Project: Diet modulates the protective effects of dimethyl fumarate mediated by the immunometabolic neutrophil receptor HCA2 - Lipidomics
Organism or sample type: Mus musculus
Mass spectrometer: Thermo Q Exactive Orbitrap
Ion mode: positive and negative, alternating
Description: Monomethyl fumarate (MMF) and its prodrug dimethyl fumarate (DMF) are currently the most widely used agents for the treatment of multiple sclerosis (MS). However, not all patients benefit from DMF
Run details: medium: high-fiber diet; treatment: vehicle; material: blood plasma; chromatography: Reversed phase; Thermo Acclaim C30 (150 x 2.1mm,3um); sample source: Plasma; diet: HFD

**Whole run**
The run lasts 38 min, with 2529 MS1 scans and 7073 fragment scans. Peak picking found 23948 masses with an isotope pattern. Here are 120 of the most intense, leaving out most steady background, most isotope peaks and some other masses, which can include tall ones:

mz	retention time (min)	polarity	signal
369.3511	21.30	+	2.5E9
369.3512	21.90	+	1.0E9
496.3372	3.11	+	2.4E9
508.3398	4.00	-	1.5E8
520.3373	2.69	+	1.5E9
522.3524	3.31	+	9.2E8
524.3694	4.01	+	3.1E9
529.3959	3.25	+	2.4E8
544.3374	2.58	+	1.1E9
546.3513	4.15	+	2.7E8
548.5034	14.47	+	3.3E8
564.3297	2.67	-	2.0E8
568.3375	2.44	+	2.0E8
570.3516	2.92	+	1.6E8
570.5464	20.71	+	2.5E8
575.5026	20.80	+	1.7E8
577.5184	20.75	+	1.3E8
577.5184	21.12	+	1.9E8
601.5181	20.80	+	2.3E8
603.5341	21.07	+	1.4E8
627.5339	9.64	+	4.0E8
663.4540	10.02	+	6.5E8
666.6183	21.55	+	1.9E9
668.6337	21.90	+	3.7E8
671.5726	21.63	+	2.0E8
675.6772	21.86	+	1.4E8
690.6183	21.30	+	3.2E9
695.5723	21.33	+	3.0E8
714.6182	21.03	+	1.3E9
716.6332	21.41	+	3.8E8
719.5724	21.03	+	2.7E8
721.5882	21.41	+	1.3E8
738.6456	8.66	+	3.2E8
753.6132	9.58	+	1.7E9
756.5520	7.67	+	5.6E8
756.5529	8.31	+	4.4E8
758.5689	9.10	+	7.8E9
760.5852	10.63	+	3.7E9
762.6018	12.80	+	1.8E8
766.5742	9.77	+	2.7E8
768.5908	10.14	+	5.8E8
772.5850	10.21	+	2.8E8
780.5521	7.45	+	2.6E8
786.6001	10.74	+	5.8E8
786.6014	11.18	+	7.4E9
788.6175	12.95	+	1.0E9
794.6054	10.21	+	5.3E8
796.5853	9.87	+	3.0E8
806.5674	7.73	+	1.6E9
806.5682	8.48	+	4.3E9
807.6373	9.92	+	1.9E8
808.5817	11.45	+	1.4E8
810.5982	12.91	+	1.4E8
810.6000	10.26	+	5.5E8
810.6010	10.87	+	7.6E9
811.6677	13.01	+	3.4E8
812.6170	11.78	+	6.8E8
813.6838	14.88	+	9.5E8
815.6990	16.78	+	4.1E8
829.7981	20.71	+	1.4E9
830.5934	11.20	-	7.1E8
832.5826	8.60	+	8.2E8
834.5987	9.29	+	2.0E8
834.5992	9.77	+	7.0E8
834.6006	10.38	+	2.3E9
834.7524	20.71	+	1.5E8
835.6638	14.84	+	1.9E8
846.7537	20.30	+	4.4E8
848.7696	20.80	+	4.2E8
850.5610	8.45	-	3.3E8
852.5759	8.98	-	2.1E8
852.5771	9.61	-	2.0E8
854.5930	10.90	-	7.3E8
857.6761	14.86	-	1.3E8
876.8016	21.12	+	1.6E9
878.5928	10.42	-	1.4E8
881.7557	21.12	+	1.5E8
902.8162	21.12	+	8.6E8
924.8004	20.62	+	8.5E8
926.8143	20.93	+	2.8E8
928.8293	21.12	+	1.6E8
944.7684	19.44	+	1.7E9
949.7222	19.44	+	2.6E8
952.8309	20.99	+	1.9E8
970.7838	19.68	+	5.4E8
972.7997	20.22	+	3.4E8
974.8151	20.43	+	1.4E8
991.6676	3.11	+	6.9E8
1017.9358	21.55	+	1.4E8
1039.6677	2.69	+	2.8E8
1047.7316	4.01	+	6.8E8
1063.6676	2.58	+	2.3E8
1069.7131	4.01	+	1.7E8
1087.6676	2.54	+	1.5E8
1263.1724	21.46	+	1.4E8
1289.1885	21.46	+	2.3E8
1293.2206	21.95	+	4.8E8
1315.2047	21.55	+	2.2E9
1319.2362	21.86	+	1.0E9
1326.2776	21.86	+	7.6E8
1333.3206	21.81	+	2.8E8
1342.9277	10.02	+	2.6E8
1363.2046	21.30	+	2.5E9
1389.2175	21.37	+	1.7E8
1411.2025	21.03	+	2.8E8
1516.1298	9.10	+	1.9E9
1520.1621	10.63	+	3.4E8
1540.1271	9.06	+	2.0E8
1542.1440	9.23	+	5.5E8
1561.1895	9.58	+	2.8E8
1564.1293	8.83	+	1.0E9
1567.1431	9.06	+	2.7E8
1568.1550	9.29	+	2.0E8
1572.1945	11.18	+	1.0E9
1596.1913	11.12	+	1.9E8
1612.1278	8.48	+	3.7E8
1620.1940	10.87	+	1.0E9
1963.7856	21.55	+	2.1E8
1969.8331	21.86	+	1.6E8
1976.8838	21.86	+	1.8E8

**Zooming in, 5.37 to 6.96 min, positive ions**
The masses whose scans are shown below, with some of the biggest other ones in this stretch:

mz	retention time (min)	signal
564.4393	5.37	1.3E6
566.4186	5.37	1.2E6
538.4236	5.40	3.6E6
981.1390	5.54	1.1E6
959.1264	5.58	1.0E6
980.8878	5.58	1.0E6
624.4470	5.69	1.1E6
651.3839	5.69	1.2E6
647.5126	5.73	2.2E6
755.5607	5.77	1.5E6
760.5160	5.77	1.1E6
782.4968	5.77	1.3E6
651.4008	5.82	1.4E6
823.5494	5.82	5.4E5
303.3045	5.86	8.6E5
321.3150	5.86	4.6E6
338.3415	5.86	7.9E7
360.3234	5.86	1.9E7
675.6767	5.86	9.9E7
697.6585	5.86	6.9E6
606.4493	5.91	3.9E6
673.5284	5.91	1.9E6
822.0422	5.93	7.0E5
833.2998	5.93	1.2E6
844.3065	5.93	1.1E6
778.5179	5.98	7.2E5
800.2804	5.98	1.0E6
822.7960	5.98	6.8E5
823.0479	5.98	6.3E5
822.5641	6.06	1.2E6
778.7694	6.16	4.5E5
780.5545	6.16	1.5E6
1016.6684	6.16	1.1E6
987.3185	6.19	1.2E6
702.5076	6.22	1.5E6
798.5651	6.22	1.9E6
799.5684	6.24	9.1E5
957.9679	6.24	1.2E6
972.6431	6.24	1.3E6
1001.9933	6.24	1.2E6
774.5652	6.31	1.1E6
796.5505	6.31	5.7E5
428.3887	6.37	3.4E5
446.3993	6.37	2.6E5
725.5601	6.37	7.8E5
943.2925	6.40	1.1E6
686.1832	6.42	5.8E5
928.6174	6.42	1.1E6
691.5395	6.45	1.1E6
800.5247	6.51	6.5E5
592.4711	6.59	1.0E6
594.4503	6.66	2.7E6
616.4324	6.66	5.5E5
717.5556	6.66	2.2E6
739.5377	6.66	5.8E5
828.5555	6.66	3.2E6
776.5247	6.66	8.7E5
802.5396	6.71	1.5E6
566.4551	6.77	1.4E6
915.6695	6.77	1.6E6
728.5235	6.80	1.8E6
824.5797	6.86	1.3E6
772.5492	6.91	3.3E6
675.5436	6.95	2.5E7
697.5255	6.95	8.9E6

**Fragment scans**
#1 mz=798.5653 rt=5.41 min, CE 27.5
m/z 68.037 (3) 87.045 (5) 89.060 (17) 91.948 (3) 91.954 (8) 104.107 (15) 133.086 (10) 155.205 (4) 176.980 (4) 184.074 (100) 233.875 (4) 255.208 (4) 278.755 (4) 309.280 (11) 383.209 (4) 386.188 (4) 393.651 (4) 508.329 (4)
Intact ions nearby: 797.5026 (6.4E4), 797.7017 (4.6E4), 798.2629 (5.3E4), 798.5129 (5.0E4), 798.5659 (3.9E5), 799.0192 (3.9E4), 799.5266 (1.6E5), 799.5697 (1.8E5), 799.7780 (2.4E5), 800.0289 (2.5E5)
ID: Likely formula C44H80NO9P ([M+H]+, ion C44H81NO9P+). Estimated probability 0.76. Class: Glycerophospholipids.
Fragment ions: m/z 87.045 C4H7O2+; m/z 104.107 C5H14NO+; m/z 184.074 C5H15NO4P+; m/z 309.280 C20H37O2+

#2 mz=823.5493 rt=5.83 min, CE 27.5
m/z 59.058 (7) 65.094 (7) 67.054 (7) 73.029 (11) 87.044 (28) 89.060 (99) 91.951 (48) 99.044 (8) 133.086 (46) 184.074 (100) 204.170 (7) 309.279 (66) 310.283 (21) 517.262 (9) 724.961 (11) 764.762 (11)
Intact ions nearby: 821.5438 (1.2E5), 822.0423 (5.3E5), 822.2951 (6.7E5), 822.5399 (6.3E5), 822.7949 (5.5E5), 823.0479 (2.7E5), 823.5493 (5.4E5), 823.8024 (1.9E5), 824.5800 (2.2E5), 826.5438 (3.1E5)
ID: Fragments with one fitting formula: 89.060 C4H9O2+, 87.044 C4H7O2+, 73.029 C3H5O2+. Commonly read as 89.060 (polyethylene glycol unit), though other structures fit.

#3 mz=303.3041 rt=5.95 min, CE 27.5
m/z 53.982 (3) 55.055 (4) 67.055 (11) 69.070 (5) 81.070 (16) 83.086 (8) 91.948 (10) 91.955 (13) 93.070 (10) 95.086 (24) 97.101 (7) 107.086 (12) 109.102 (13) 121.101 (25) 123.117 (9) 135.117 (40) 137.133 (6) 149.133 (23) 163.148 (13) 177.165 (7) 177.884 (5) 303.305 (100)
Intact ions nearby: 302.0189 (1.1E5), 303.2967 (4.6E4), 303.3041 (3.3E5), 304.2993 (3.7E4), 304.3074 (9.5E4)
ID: Ion formula C22H39+; adduct and structure open. Estimated probability 1.00.
Fragment ions: m/z 55.055 C4H7+; m/z 67.055 C5H7+; m/z 69.070 C5H9+; m/z 81.070 C6H9+; m/z 83.086 C6H11+; m/z 93.070 C7H9+; m/z 95.086 C7H11+; m/z 97.101 C7H13+; m/z 107.086 C8H11+ (C14H28 lost); m/z 109.102 C8H13+ (C14H26 lost); m/z 121.101 C9H13+ (C13H26 lost); m/z 123.117 C9H15+ (C13H24 lost); m/z 135.117 C10H15+ (C12H24 lost); m/z 137.133 C10H17+ (C12H22 lost); m/z 149.133 C11H17+ (C11H22 lost); m/z 163.148 C12H19+ (C10H20 lost); m/z 177.165 C13H21+ (C9H18 lost); m/z 303.305 C22H39+ (precursor)
Structure candidates for C22H38 [M+H]+, most likely first: CCC=CCC=CCC=CCC=CCCCCCCCCC (in silico) (11%); other (89%)

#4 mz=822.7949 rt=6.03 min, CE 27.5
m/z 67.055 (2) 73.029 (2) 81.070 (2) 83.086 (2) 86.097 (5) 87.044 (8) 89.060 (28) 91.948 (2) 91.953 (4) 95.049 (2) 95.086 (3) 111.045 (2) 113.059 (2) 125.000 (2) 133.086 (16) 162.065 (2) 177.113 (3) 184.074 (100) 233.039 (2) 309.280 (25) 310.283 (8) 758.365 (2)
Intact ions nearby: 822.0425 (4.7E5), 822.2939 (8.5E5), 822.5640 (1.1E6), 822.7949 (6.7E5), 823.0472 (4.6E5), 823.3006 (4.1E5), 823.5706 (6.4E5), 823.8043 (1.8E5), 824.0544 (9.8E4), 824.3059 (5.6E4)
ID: Fragments with one fitting formula: 89.060 C4H9O2+, 87.044 C4H7O2+. Commonly read as 89.060 (polyethylene glycol unit), though other structures fit. The spectrum may be mixed.

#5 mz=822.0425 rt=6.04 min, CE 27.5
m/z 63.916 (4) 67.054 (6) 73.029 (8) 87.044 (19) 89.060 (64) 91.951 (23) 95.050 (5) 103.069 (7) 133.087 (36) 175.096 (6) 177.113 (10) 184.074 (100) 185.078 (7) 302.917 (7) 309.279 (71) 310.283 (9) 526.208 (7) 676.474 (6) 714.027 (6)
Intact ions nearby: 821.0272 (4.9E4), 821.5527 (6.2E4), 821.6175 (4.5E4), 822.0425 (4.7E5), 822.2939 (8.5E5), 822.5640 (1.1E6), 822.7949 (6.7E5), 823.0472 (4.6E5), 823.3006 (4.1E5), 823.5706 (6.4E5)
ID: Fragments with one fitting formula: 89.060 C4H9O2+, 87.044 C4H7O2+, 73.029 C3H5O2+. Commonly read as 89.060 (polyethylene glycol unit), though other structures fit. The spectrum may be mixed.

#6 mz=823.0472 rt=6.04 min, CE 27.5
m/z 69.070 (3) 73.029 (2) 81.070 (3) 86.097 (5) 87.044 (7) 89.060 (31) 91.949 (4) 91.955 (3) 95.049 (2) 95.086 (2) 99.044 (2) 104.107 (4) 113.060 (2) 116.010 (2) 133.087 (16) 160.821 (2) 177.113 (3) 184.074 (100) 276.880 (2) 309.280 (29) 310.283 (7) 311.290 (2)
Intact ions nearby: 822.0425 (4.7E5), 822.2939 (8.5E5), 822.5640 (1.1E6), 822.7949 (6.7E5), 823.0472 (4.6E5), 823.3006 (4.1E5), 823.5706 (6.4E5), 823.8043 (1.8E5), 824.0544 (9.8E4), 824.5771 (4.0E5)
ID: Fragments with one fitting formula: 89.060 C4H9O2+, 87.044 C4H7O2+. Commonly read as 89.060 (polyethylene glycol unit), though other structures fit. The spectrum may be mixed.

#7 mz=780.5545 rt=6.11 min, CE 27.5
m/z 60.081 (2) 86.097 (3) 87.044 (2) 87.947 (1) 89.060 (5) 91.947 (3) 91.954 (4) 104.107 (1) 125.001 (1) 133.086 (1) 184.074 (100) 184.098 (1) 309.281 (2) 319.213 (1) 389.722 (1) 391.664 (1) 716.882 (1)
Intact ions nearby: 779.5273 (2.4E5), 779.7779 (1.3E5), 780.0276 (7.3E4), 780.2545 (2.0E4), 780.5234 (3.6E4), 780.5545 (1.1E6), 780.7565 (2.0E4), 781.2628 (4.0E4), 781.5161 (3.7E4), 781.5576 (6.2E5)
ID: [M+H]+ of PC 36:5, C44H78NO8P (rule-based lipid annotation). Sum composition; the individual chains are not resolved.
Fragment ions: m/z 184.074 C5H15NO4P+

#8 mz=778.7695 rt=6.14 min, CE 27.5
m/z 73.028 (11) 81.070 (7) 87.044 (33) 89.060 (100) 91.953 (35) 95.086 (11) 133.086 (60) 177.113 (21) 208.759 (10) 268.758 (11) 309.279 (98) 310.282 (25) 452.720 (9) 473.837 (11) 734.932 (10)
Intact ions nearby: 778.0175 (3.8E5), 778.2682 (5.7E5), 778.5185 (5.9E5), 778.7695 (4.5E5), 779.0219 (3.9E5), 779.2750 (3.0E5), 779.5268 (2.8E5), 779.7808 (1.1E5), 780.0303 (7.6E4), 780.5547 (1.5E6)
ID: Fragments with one fitting formula: 95.086 C7H11+, 89.060 C4H9O2+, 87.044 C4H7O2+, 81.070 C6H9+, 73.028 C3H5O2+. Commonly read as 89.060 (polyethylene glycol unit), though other structures fit. The spectrum may be mixed.

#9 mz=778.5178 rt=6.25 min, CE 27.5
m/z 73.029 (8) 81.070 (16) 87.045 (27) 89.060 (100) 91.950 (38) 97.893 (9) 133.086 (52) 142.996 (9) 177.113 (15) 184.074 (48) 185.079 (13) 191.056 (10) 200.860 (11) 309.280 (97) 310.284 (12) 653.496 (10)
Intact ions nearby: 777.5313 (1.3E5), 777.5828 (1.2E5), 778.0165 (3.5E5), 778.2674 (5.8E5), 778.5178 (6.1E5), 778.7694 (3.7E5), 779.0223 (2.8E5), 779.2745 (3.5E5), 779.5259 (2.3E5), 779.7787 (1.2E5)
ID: Tentative composition C44H75NO8P+. The selected precursor is its M+2 isotope peak. Estimated probability 0.51. The spectrum may be mixed.

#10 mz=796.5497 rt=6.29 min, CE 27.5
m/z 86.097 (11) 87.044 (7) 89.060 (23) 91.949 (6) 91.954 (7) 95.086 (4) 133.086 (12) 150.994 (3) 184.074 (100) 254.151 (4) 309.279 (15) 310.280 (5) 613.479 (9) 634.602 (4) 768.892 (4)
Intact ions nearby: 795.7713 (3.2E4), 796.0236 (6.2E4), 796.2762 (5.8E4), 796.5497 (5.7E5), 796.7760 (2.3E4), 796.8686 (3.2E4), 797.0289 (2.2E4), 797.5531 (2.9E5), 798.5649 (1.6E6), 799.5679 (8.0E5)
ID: Tentative composition C44H79NO9P+. Estimated probability 0.70.
Fragment ions: m/z 86.097 C5H12N+; m/z 87.044 C4H7O2+; m/z 184.074 C5H15NO4P+; m/z 254.151 C10H25NO4P+; m/z 309.279 C20H37O2+

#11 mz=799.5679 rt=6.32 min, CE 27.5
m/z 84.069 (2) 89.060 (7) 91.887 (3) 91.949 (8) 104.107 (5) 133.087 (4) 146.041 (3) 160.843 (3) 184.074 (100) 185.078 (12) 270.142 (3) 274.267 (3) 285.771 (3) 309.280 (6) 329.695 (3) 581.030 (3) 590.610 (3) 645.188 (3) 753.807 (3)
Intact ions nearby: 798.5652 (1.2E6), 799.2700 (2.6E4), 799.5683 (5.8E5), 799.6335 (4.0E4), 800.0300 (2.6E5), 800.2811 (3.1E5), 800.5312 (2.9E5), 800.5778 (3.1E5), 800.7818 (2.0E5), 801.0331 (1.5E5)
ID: Probably PC 36:4;O, C44H80NO9P, as [M+H]+. The selected precursor is its M+1 isotope peak. Estimated probability 0.80.

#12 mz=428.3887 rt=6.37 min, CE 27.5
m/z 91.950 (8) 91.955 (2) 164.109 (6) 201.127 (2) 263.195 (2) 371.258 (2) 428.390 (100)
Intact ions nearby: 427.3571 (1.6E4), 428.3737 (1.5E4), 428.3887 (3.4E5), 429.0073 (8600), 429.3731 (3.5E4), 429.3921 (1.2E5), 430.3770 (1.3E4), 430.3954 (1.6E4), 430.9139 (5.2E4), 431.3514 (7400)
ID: Tentative composition C29H50NO+. Another ion of the same compound would help confirm this.

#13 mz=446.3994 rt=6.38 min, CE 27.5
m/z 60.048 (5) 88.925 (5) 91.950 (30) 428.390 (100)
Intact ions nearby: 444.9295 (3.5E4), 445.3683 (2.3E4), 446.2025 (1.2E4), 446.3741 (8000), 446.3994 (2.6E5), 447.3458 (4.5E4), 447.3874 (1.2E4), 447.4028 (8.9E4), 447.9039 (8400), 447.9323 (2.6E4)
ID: Tentative composition C29H52NO2+. Estimated probability 0.88.
Fragment ions: m/z 428.390 C29H50NO+ (H2O lost)

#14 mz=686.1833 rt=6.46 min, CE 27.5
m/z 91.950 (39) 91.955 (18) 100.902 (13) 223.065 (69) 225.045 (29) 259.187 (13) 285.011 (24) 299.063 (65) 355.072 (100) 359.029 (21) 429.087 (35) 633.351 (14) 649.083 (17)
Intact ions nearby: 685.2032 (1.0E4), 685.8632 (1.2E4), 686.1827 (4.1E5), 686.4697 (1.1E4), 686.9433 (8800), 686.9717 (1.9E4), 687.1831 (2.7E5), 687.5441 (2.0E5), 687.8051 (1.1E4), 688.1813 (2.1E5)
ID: Likely siloxane background ion. Estimated probability 0.95.

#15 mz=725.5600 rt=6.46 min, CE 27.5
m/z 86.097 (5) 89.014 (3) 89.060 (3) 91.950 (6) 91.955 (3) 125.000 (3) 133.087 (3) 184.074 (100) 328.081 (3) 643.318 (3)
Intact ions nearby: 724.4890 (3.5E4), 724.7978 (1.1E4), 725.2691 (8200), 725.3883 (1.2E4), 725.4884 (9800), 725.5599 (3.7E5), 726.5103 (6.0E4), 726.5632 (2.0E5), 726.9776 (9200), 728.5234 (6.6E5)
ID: Probably SM 36:4;O2, C41H77N2O6P, as [M+H]+. Estimated probability 0.88.
Fragment ions: m/z 86.097 C5H12N+; m/z 184.074 C5H15NO4P+

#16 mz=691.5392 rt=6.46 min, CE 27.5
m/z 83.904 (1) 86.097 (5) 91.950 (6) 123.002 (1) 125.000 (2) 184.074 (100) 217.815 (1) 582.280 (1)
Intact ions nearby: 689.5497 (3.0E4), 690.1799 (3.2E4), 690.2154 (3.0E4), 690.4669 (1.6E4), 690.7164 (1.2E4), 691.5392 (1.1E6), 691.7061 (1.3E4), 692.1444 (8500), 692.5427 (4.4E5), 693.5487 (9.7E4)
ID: Probably SM 32:1;O3, C37H75N2O7P, as [M+H]+. A better scan would help confirm this. Estimated probability 0.75.
Fragment ions: m/z 86.097 C5H12N+; m/z 184.074 C5H15NO4P+

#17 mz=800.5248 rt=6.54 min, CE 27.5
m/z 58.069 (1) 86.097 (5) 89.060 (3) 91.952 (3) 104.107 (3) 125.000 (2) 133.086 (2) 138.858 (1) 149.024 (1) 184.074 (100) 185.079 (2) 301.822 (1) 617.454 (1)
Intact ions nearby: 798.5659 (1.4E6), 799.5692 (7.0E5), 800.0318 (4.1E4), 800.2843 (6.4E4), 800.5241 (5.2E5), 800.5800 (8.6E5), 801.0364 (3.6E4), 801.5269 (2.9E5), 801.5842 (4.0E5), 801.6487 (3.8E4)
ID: Likely formula C46H74NO8P ([M+H]+, ion C46H75NO8P+). Estimated probability 0.95. Class: Glycerophospholipids.
Fragment ions: m/z 86.097 C5H12N+; m/z 184.074 C5H15NO4P+

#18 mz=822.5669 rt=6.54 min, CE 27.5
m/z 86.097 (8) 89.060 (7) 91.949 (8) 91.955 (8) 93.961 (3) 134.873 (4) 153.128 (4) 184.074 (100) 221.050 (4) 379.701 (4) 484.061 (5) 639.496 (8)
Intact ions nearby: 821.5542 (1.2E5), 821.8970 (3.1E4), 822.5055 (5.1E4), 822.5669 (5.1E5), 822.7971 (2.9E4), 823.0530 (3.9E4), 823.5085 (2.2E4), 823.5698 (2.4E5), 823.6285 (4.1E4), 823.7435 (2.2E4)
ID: A weak lead: PC 38:6;O, C46H80NO9P, [M+H]+. Estimated probability 0.57.
Fragment ions: m/z 86.097 C5H12N+; m/z 184.074 C5H15NO4P+

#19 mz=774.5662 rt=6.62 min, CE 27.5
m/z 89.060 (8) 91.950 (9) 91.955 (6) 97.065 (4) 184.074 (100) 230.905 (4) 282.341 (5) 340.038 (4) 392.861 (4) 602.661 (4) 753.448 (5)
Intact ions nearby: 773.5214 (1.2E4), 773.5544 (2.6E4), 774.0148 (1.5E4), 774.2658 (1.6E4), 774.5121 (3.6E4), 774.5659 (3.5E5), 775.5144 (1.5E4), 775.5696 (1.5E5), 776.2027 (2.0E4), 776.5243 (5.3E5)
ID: Tentative composition C42H81NO9P+. Estimated probability 0.71. Class: Glycerophospholipids.
Fragment ions: m/z 184.074 C5H15NO4P+

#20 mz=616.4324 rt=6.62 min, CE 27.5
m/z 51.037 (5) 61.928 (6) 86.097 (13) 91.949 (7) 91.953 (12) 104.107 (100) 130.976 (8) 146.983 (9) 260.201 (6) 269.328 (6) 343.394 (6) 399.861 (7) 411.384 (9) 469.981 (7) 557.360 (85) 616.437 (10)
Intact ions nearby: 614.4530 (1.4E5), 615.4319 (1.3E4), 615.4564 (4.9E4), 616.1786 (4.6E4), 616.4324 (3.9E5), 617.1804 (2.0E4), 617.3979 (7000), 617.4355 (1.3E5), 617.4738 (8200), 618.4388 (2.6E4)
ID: Tentative composition C31H64NNaO7P+. Estimated probability 0.64. Class: Glycerophospholipids.
Fragment ions: m/z 86.097 C5H12N+; m/z 104.107 C5H14NO+; m/z 146.983 C2H5NaO4P+; m/z 411.384 C26H51O3+; m/z 557.360 C28H55NaO7P+ (C3H9N lost); m/z 616.437 C31H64NNaO7P+ (precursor)

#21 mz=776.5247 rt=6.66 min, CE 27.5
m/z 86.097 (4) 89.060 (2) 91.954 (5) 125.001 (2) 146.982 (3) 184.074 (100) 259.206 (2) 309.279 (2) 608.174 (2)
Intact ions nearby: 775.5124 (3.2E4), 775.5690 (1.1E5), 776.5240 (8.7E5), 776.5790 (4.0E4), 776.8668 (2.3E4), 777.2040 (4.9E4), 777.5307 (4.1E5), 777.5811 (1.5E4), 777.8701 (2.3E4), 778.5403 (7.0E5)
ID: Likely formula C44H74NO8P ([M+H]+, ion C44H75NO8P+). Estimated probability 0.89. Class: Glycerophospholipids. A better scan would help confirm this.
Fragment ions: m/z 86.097 C5H12N+; m/z 184.074 C5H15NO4P+

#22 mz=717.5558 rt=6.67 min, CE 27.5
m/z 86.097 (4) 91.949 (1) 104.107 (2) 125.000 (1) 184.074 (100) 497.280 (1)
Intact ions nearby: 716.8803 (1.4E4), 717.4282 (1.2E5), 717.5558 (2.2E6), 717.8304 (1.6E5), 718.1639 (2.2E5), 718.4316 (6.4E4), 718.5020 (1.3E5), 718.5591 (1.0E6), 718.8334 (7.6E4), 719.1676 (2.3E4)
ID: Likely formula C39H77N2O7P ([M+H]+, ion C39H78N2O7P+). Estimated probability 0.89.
Fragment ions: m/z 184.074 C5H15NO4P+

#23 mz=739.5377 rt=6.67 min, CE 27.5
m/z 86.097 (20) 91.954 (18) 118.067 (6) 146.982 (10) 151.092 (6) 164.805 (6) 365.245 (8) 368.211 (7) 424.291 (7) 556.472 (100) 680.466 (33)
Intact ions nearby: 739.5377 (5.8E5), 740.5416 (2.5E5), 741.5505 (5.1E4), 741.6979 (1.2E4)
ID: Appears at about the same time as scan 22, and together they fit one molecule, C39H77N2O7P, as [M+H]+ there and [M+Na]+ here. Probably SM 34:2;O3, C39H77N2O7P, as [M+Na]+. Estimated probability 0.78.
Fragment ions: m/z 86.097 C5H12N+; m/z 146.982 C2H5NaO4P+; m/z 680.466 C36H68NNaO7P+ (C3H9N lost)

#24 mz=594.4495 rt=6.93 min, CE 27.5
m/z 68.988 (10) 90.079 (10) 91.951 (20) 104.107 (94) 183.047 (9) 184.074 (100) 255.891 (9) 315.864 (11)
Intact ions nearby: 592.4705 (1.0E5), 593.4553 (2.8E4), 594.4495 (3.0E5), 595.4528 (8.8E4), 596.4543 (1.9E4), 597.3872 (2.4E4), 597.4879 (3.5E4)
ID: Level 3: LPC 23:0 | C31H64NO7P | [M+H]+. Branching and the place of the chain on the backbone are not determined.
Fragment ions: m/z 104.107 C5H14NO+; m/z 184.074 C5H15NO4P+

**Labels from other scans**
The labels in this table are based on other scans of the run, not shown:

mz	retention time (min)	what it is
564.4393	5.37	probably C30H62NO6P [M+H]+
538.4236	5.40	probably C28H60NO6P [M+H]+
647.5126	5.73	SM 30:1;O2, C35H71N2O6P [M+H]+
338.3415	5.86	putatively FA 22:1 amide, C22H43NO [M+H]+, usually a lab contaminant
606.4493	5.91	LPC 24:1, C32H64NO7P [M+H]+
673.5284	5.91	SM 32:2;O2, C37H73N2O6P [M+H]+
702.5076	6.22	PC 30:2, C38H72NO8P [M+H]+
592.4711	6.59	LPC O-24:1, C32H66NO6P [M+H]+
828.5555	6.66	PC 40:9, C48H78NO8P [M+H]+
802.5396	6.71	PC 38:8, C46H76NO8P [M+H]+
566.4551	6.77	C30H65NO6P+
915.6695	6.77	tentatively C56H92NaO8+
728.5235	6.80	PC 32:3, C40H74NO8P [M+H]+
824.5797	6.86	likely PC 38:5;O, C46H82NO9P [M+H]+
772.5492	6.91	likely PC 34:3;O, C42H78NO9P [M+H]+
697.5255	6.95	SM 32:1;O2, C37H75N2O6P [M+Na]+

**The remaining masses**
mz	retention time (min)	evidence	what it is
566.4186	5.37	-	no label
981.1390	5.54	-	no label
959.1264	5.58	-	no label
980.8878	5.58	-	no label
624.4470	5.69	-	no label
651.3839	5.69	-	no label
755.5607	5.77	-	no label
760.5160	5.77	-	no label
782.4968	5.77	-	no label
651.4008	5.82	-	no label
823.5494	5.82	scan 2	no label
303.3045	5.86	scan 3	C22H39+
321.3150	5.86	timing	probably [M+H-NH3]+ of the molecule that gives 338.3415 (putatively FA 22:1 amide), usually a lab contaminant
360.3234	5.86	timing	probably [M+Na]+ of the molecule that gives 338.3415 (putatively FA 22:1 amide), usually a lab contaminant
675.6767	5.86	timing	probably [2M+H]+ of the molecule that gives 338.3415 (putatively FA 22:1 amide), usually a lab contaminant
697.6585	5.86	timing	probably [2M+Na]+ of the molecule that gives 338.3415 (putatively FA 22:1 amide), usually a lab contaminant
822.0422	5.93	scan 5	no label
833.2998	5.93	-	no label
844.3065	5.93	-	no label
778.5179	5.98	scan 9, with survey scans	probably an isotope peak of 778.0161
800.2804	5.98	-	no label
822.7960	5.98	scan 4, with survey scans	probably an isotope peak of 822.2936
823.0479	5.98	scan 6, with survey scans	probably an isotope peak of 822.0422
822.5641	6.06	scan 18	tentatively PC 38:6;O, C46H80NO9P [M+H]+
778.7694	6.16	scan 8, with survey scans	probably an isotope peak of 778.2673
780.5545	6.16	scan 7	PC 36:5, C44H78NO8P [M+H]+
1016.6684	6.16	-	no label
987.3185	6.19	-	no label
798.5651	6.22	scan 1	probably C44H80NO9P [M+H]+
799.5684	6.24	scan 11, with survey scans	probably an isotope peak of 798.5651
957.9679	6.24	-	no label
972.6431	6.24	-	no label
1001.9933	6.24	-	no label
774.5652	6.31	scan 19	tentatively C42H81NO9P+
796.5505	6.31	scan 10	tentatively C44H79NO9P+
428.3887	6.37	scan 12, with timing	C29H50NO+, probably an in-source fragment of the molecule that gives 446.3993 (tentatively C29H52NO2+)
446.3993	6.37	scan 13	tentatively C29H52NO2+
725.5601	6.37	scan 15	likely SM 36:4;O2, C41H77N2O6P [M+H]+
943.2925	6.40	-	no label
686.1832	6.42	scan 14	probably a siloxane background ion
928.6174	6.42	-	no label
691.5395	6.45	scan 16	likely SM 32:1;O3, C37H75N2O7P [M+H]+
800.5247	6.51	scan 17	probably C46H74NO8P [M+H]+
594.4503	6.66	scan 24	LPC 23:0, C31H64NO7P [M+H]+
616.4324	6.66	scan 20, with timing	probably [M+Na]+ of the molecule that gives 594.4503 (LPC 23:0)
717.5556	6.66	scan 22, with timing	probably [M+H]+ of the molecule that gives 739.5377 (likely SM 34:2;O3)
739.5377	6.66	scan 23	likely SM 34:2;O3, C39H77N2O7P [M+Na]+
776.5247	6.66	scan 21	probably C44H74NO8P [M+H]+
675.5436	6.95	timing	probably [M+H]+ of the molecule that gives 697.5255 (SM 32:1;O2)

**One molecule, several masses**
- At 5.86 min, 5 masses probably come from one molecule, putatively FA 22:1 amide (C22H43NO), usually a lab contaminant: 338.3415 [M+H]+, 360.3234 [M+Na]+, 675.6767 [2M+H]+, 697.6585 [2M+Na]+ and 321.3150 [M+H-NH3]+.
- At 6.66 min, 2 masses probably come from one molecule, LPC 23:0 (C31H64NO7P): 594.4503 [M+H]+ and 616.4324 [M+Na]+.
- At 6.66 min, 2 masses probably come from one molecule, likely SM 34:2;O3 (C39H77N2O7P): 739.5377 [M+Na]+ and 717.5556 [M+H]+.
- At 6.95 min, 2 masses probably come from one molecule, SM 32:1;O2 (C37H75N2O6P): 697.5255 [M+Na]+ and 675.5436 [M+H]+.